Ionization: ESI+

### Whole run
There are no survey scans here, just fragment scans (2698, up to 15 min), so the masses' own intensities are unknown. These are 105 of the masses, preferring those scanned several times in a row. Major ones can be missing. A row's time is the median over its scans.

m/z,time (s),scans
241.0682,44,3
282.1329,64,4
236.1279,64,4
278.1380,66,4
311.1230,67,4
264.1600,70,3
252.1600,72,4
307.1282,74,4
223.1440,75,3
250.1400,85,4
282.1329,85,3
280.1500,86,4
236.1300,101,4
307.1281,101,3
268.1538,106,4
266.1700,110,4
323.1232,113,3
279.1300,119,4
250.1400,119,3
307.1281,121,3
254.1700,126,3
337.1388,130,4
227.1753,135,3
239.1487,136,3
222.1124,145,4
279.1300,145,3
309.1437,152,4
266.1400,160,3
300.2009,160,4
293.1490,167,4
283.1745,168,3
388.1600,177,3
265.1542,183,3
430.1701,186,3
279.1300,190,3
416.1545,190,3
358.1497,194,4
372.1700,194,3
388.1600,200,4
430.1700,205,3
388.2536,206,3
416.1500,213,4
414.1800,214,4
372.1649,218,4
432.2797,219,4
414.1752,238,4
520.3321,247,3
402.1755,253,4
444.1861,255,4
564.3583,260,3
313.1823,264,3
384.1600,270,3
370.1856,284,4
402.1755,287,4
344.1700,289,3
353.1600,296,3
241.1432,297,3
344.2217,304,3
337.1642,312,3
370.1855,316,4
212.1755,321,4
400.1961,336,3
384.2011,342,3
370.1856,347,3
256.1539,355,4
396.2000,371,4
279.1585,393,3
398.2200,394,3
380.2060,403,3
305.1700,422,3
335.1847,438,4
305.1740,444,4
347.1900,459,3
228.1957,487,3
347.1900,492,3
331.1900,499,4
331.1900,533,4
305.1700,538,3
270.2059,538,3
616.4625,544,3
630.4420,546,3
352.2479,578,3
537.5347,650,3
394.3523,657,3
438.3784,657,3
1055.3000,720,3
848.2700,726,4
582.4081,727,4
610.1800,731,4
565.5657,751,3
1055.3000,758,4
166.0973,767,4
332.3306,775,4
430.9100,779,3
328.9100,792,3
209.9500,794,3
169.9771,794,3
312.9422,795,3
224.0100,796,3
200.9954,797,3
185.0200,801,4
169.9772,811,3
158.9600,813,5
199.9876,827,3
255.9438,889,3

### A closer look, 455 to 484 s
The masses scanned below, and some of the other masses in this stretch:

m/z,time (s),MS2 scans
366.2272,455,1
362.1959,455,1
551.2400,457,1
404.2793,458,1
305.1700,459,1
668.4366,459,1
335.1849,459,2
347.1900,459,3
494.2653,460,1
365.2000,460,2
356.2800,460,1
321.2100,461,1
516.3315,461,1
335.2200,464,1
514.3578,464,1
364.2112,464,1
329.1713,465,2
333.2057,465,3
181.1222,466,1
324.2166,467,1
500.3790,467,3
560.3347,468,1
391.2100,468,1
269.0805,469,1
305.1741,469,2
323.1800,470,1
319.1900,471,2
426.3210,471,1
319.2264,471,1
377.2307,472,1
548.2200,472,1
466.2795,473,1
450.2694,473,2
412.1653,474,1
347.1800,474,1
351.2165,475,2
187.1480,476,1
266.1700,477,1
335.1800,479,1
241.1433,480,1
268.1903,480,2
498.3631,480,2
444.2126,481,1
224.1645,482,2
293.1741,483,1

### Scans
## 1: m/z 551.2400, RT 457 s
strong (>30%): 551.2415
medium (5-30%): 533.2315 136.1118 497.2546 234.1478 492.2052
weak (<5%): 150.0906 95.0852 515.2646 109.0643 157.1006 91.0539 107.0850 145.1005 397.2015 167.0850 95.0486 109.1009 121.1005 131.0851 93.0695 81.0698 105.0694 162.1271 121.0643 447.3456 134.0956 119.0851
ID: Precursor loses HCl to 515.2646. Low-mass fragments fit 162.1271 C11H16N+, 157.1006 C12H13+, 136.1118 C9H14N+, 134.0956 C9H12N+, 131.0851 C10H11+, 121.0643 C8H9O+, 119.0851 C9H11+, 109.1009 C8H13+, 109.0643 C7H9O+, 107.0850 C8H11+, 105.0694 C8H9+, 95.0852 C7H11+, 95.0486 C6H7O+, 93.0695 C7H9+, 91.0539 C7H7+, 81.0698 C6H9+. No formula scored well. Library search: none.

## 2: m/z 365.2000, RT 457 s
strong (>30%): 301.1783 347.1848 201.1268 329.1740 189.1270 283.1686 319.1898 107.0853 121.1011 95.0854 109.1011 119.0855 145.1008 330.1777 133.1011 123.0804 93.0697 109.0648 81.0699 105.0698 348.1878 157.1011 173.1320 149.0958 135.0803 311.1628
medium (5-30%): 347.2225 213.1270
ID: Likely calcium adduct ion: CaC16H36NO3Cl+. A better scan would help confirm this. (p = 0.67)

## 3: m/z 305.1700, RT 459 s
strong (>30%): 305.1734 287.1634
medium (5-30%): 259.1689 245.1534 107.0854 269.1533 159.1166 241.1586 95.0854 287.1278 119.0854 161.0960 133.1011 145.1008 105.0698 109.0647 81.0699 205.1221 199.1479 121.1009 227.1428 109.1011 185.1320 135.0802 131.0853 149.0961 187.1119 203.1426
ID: Low-mass fragments fit 149.0961 C10H13O+, 119.0854 C9H11+, 109.1011 C8H13+, 109.0647 C7H9O+, 107.0854 C8H11+, 105.0698 C8H9+, 95.0854 C7H11+, 81.0699 C6H9+. No formula scored well. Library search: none.

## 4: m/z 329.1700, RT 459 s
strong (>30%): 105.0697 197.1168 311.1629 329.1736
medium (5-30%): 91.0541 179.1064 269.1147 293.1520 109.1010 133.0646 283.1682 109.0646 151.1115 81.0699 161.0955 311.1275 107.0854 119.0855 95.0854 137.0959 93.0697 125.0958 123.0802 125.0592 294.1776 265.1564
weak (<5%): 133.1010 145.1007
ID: Low-mass fragments fit 151.1115 C10H15O+, 137.0959 C9H13O+, 125.0958 C8H13O+, 125.0592 C7H9O2+, 123.0802 C8H11O+, 119.0855 C9H11+, 109.1010 C8H13+, 109.0646 C7H9O+, 107.0854 C8H11+, 105.0697 C8H9+, 95.0854 C7H11+, 93.0697 C7H9+, 91.0541 C7H7+, 81.0699 C6H9+. Possible markers: 91.0541 (benzyl or tropylium). No formula scored well. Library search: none.

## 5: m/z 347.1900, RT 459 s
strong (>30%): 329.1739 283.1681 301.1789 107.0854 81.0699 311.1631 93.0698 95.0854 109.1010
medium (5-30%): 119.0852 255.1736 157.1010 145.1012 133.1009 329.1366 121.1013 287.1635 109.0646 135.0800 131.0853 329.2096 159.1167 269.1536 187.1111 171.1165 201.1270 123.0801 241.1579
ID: Likely calcium adduct ion: CaC16H34NO2Cl+. (p = 0.64)

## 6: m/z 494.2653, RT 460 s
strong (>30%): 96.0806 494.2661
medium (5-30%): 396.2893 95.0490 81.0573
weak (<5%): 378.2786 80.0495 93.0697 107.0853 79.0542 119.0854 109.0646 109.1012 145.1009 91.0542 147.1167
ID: Precursor loses H3PO4 to 396.2893. Formula candidates: C26H41NO6P+ 0.84. Top candidate: [M+H]+ of C26H40NO6P. If C26H41NO6P+: fragment formulas: 396.2893 C26H38NO2+, 96.0806 C6H10N+, 95.0490 C6H7O+. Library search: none.

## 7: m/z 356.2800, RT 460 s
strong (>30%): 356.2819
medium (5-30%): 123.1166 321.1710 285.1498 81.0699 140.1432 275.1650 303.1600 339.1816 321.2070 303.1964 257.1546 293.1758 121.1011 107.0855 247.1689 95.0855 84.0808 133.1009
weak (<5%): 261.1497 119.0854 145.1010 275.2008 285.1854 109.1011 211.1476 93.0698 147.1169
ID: Low-mass fragments fit 147.1169 C11H15+, 140.1432 C9H18N+, 123.1166 C9H15+, 119.0854 C9H11+, 109.1011 C8H13+, 107.0855 C8H11+, 95.0855 C7H11+, 93.0698 C7H9+, 84.0808 C5H10N+, 81.0699 C6H9+. Possible markers: 84.0808 (lysine or pipecolate immonium). No formula scored well. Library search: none.

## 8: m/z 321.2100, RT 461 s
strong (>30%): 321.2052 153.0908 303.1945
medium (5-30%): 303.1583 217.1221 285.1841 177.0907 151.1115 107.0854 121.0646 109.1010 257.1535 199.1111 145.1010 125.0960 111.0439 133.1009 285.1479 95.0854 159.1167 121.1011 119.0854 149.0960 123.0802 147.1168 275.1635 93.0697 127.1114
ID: Low-mass fragments fit 159.1167 C12H15+, 147.1168 C11H15+, 127.1114 C8H15O+, 121.0646 C8H9O+, 119.0854 C9H11+, 111.0439 C6H7O2+, 109.1010 C8H13+, 107.0854 C8H11+, 95.0854 C7H11+, 93.0697 C7H9+. No formula scored well. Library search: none.

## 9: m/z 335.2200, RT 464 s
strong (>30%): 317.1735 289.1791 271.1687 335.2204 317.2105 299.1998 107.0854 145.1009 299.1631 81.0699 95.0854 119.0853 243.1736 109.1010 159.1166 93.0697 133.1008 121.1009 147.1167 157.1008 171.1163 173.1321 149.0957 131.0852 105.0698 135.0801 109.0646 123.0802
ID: Ion formula probably C20H31O4+. (p = 0.74).
Fragment ions:
  335.2204 = C20H31O4+ (precursor)
  317.2105 = C20H29O3+ (loss of H2O)
  299.1998 = C20H27O2+ (loss of 2 H2O)
  289.1791 = C18H25O3+ (loss of C2H6O)
  271.1687 = C18H23O2+
  243.1736 = C17H23O+ (loss of C3H8O3)
  173.1321 = C13H17+
  171.1163 = C13H15+
  159.1166 = C12H15+
  157.1008 = C12H13+
  149.0957 = C10H13O+
  147.1167 = C11H15+
  135.0801 = C9H11O+
  131.0852 = C10H11+
  123.0802 = C8H11O+
  119.0853 = C9H11+
  109.1010 = C8H13+
  109.0646 = C7H9O+
  107.0854 = C8H11+
  105.0698 = C8H9+
  95.0854 = C7H11+
  93.0697 = C7H9+
  81.0699 = C6H9+

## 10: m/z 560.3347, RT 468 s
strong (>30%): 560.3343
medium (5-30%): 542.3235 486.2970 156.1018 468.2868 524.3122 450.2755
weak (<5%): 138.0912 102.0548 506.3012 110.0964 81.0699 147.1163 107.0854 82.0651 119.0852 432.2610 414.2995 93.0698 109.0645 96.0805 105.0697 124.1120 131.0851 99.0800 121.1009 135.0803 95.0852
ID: Precursor loses H2O to 542.3235, 2 H2O to 524.3122, 3 H2O to 506.3012. Formula candidates: C28H51NO8P+ 0.81. Top candidate: [M+H]+ of C28H50NO8P. If C28H51NO8P+: fragment formulas: 542.3235 C28H49NO7P+, 524.3122 C28H47NO6P+, 506.3012 C28H45NO5P+, 486.2970 C25H45NO6P+, 468.2868 C25H43NO5P+, 450.2755 C25H41NO4P+, 414.2995 C26H40NO3+, 156.1018 C8H14NO2+, 147.1163 C11H15+, 138.0912 C8H12NO+, 135.0803 C9H11O+, 131.0851 C10H11+, 124.1120 C8H14N+, 119.0852 C9H11+, 110.0964 C7H12N+, 109.0645 C7H9O+, 107.0854 C8H11+, 105.0697 C8H9+, 102.0548 C4H8NO2+, 99.0800 C6H11O+, 96.0805 C6H10N+, 95.0852 C7H11+, 93.0698 C7H9+, 82.0651 C5H8N+, 81.0699 C6H9+. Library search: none.

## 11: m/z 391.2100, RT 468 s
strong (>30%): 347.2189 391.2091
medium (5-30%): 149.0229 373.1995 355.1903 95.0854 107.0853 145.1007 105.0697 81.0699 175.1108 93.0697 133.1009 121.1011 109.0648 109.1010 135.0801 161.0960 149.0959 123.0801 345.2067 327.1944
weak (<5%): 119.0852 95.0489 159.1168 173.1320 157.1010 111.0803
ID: Ion formula probably C20H32NaO6+. (p = 0.71).
Fragment ions:
  391.2091 = C20H32NaO6+ (precursor)
  347.2189 = C19H32NaO4+ (loss of CO2)
  175.1108 = C12H15O+
  173.1320 = C13H17+
  161.0960 = C11H13O+
  159.1168 = C12H15+
  157.1010 = C12H13+
  149.0959 = C10H13O+
  149.0229 = C8H5O3+
  135.0801 = C9H11O+
  123.0801 = C8H11O+
  119.0852 = C9H11+
  111.0803 = C7H11O+
  109.1010 = C8H13+
  109.0648 = C7H9O+
  107.0853 = C8H11+
  105.0697 = C8H9+
  95.0854 = C7H11+
  95.0489 = C6H7O+
  93.0697 = C7H9+
  81.0699 = C6H9+

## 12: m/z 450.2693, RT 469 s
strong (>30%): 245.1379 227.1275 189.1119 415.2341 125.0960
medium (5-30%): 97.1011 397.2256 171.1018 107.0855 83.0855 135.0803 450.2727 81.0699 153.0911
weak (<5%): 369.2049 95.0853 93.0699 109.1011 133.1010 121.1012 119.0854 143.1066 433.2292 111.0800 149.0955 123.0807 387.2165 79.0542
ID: Ion formula probably C21H40NO9+.
Fragment ions:
  450.2727 = C21H40NO9+ (precursor)
  245.1379 = C12H21O5+
  227.1275 = C12H19O4+
  189.1119 = C9H17O4+
  171.1018 = C9H15O3+
  153.0911 = C9H13O2+
  135.0803 = C9H11O+
  125.0960 = C8H13O+
  109.1011 = C8H13+
  107.0855 = C8H11+
  97.1011 = C7H13+
  95.0853 = C7H11+
  93.0699 = C7H9+
  83.0855 = C6H11+
  81.0699 = C6H9+

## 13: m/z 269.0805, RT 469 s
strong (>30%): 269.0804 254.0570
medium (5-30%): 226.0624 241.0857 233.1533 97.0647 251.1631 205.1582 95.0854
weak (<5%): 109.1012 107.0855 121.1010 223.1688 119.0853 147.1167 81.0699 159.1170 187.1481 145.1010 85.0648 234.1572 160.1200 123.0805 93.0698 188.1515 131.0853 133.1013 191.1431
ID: C16H13O4+; most likely C16H12O4 as [M+H]+. No structure assigned. (p = 0.83).
Fragment ions:
  269.0804 = C16H13O4+ (precursor)
  254.0570 = C15H10O4+•
  241.0857 = C15H13O3+ (loss of CO)
  226.0624 = C14H10O3+•

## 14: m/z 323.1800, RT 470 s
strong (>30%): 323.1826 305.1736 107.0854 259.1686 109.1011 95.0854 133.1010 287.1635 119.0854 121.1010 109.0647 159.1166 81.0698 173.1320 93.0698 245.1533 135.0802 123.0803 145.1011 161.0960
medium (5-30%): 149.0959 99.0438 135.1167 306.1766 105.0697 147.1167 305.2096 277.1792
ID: Low-mass fragments fit 173.1320 C13H17+, 159.1166 C12H15+, 149.0959 C10H13O+, 147.1167 C11H15+, 135.1167 C10H15+, 135.0802 C9H11O+, 123.0803 C8H11O+, 119.0854 C9H11+, 109.1011 C8H13+, 109.0647 C7H9O+, 107.0854 C8H11+, 105.0697 C8H9+, 99.0438 C5H7O2+, 95.0854 C7H11+, 93.0698 C7H9+, 81.0698 C6H9+. No formula scored well. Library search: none.

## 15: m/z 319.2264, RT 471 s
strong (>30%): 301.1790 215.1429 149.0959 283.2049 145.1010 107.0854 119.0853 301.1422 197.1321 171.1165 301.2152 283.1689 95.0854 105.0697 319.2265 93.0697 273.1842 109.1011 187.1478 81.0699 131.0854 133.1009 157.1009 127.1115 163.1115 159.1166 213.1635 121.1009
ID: The ion is C20H31O3+. (p = 1.00).
Fragment ions:
  319.2265 = C20H31O3+ (precursor)
  301.2152 = C20H29O2+ (loss of H2O)
  283.2049 = C20H27O+ (loss of 2 H2O)
  273.1842 = C18H25O2+ (loss of C2H6O)
  215.1429 = C15H19O+
  213.1635 = C16H21+
  187.1478 = C14H19+
  171.1165 = C13H15+
  163.1115 = C11H15O+
  159.1166 = C12H15+
  157.1009 = C12H13+
  149.0959 = C10H13O+
  131.0854 = C10H11+
  127.1115 = C8H15O+
  119.0853 = C9H11+
  109.1011 = C8H13+
  107.0854 = C8H11+
  105.0697 = C8H9+
  95.0854 = C7H11+
  93.0697 = C7H9+
  81.0699 = C6H9+

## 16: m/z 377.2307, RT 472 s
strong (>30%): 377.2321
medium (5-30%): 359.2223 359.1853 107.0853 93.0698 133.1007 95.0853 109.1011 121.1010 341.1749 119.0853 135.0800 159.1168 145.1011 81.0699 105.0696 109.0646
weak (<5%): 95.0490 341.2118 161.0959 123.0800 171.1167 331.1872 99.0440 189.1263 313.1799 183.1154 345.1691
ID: C22H33O5+; most likely C22H32O5 as [M+H]+. No structure assigned. (p = 0.76).
Fragment ions:
  377.2321 = C22H33O5+ (precursor)
  359.2223 = C22H31O4+ (loss of H2O)
  341.2118 = C22H29O3+ (loss of 2 H2O)
  313.1799 = C20H25O3+
  189.1263 = C13H17O+
  171.1167 = C13H15+
  161.0959 = C11H13O+
  159.1168 = C12H15+
  135.0800 = C9H11O+
  123.0800 = C8H11O+
  119.0853 = C9H11+
  109.1011 = C8H13+
  109.0646 = C7H9O+
  107.0853 = C8H11+
  105.0696 = C8H9+
  99.0440 = C5H7O2+
  95.0853 = C7H11+
  95.0490 = C6H7O+
  93.0698 = C7H9+
  81.0699 = C6H9+

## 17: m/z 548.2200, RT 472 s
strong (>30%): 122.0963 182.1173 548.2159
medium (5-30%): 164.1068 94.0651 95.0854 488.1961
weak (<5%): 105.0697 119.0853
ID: Low-mass fragments fit 164.1068 C10H14NO+, 122.0963 C8H12N+, 95.0854 C7H11+, 94.0651 C6H8N+. Formula candidates: C20H38NO16+ 0.34. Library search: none.

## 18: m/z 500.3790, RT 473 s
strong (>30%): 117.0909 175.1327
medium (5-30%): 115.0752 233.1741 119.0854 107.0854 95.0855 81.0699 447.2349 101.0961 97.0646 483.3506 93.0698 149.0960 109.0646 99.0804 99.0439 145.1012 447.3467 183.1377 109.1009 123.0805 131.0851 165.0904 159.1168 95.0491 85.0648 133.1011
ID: [M+NH4]+ of C24H50O9; probably PPG (8), CC(O)COC(C)COC(C)COC(C)COC(C)COC(C)COC(C)COC(C)CO or a near isomer. (p = 0.79). Likely class: Organooxygen compounds.
Fragment ions:
  483.3506 = C24H51O9+ (loss of NH3)
  233.1741 = C12H25O4+
  183.1377 = C11H19O2+
  175.1327 = C9H19O3+
  165.0904 = C10H13O2+
  159.1168 = C12H15+
  149.0960 = C10H13O+
  131.0851 = C10H11+
  123.0805 = C8H11O+
  119.0854 = C9H11+
  117.0909 = C6H13O2+
  115.0752 = C6H11O2+
  109.1009 = C8H13+
  109.0646 = C7H9O+
  107.0854 = C8H11+
  101.0961 = C6H13O+
  99.0804 = C6H11O+
  99.0439 = C5H7O2+
  97.0646 = C6H9O+
  95.0855 = C7H11+
  95.0491 = C6H7O+
  93.0698 = C7H9+
  85.0648 = C5H9O+
  81.0699 = C6H9+
Possible structures for C24H50O9 [M+NH4]+ (probability):
  PPG (8), CC(O)COC(C)COC(C)COC(C)COC(C)COC(C)COC(C)COC(C)CO: 21%
  something else: 79%

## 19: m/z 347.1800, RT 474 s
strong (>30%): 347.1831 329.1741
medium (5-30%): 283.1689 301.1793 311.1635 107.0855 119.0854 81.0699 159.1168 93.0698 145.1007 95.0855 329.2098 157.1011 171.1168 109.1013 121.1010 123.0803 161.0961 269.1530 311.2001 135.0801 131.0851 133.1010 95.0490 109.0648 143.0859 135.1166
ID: Low-mass fragments fit 171.1168 C13H15+, 159.1168 C12H15+, 157.1011 C12H13+, 143.0859 C11H11+, 135.1166 C10H15+, 135.0801 C9H11O+, 131.0851 C10H11+, 123.0803 C8H11O+, 119.0854 C9H11+, 109.1013 C8H13+, 109.0648 C7H9O+, 107.0855 C8H11+, 95.0855 C7H11+, 95.0490 C6H7O+, 93.0698 C7H9+, 81.0699 C6H9+. No formula scored well. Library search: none.

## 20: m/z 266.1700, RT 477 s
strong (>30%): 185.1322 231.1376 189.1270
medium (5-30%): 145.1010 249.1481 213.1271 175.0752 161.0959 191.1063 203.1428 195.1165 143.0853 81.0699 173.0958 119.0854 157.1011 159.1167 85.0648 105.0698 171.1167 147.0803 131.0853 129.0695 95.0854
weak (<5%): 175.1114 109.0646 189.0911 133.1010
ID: Low-mass fragments fit 159.1167 C12H15+, 131.0853 C10H11+, 119.0854 C9H11+, 105.0698 C8H9+, 95.0854 C7H11+, 85.0648 C5H9O+, 81.0699 C6H9+. No formula scored well. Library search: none.

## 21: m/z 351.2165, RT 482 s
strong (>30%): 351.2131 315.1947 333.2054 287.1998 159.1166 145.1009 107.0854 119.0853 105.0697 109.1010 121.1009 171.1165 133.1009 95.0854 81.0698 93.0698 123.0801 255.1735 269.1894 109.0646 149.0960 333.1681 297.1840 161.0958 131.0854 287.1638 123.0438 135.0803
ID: The ion is C20H31O5+. (p = 1.00).
Fragment ions:
  351.2131 = C20H31O5+ (precursor)
  333.2054 = C20H29O4+ (loss of H2O)
  315.1947 = C20H27O3+ (loss of 2 H2O)
  297.1840 = C20H25O2+ (loss of 3 H2O)
  287.1998 = C19H27O2+ (loss of CH2O2 + H2O)
  287.1638 = C18H23O3+
  269.1894 = C19H25O+
  255.1735 = C18H23O+
  171.1165 = C13H15+
  161.0958 = C11H13O+
  159.1166 = C12H15+
  149.0960 = C10H13O+
  135.0803 = C9H11O+
  131.0854 = C10H11+
  123.0801 = C8H11O+
  123.0438 = C7H7O2+
  119.0853 = C9H11+
  109.1010 = C8H13+
  109.0646 = C7H9O+
  107.0854 = C8H11+
  105.0697 = C8H9+
  95.0854 = C7H11+
  93.0698 = C7H9+
  81.0698 = C6H9+

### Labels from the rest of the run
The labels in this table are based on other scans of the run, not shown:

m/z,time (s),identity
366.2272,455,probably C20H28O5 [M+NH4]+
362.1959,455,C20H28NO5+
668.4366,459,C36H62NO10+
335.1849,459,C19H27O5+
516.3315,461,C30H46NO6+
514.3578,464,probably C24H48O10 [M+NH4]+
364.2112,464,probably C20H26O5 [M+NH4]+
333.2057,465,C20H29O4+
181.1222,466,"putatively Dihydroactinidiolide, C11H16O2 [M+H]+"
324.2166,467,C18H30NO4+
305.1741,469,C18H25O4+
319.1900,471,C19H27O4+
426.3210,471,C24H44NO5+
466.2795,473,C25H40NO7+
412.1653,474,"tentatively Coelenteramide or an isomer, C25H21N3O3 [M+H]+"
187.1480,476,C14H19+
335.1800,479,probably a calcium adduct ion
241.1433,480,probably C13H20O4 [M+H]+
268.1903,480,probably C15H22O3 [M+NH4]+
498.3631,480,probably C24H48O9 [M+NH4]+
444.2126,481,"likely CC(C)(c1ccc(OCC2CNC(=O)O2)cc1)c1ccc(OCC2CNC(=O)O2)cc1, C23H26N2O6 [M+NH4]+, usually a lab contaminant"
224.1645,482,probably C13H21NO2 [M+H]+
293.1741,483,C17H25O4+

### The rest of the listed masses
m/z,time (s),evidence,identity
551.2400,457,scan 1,not assigned
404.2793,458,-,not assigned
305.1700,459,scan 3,not assigned
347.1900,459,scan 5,probably a calcium adduct ion
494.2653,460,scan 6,not assigned
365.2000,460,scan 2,probably a calcium adduct ion
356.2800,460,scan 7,not assigned
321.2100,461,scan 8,not assigned
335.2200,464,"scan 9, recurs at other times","tentatively C20H31O4+ (perhaps background, or a peak's tail)"
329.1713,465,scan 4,not assigned
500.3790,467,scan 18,"likely PPG (8) or an isomer, C24H50O9 [M+NH4]+, usually a lab contaminant"
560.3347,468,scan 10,not assigned
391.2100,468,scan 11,tentatively C20H32NaO6+
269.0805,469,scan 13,probably C16H12O4 [M+H]+
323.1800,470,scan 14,not assigned
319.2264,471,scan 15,C20H31O3+
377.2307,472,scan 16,probably C22H32O5 [M+H]+
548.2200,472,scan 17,not assigned
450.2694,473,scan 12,tentatively C21H40NO9+
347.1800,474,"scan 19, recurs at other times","not assigned (perhaps background, or a peak's tail)"
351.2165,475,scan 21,C20H31O5+
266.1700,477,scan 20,not assigned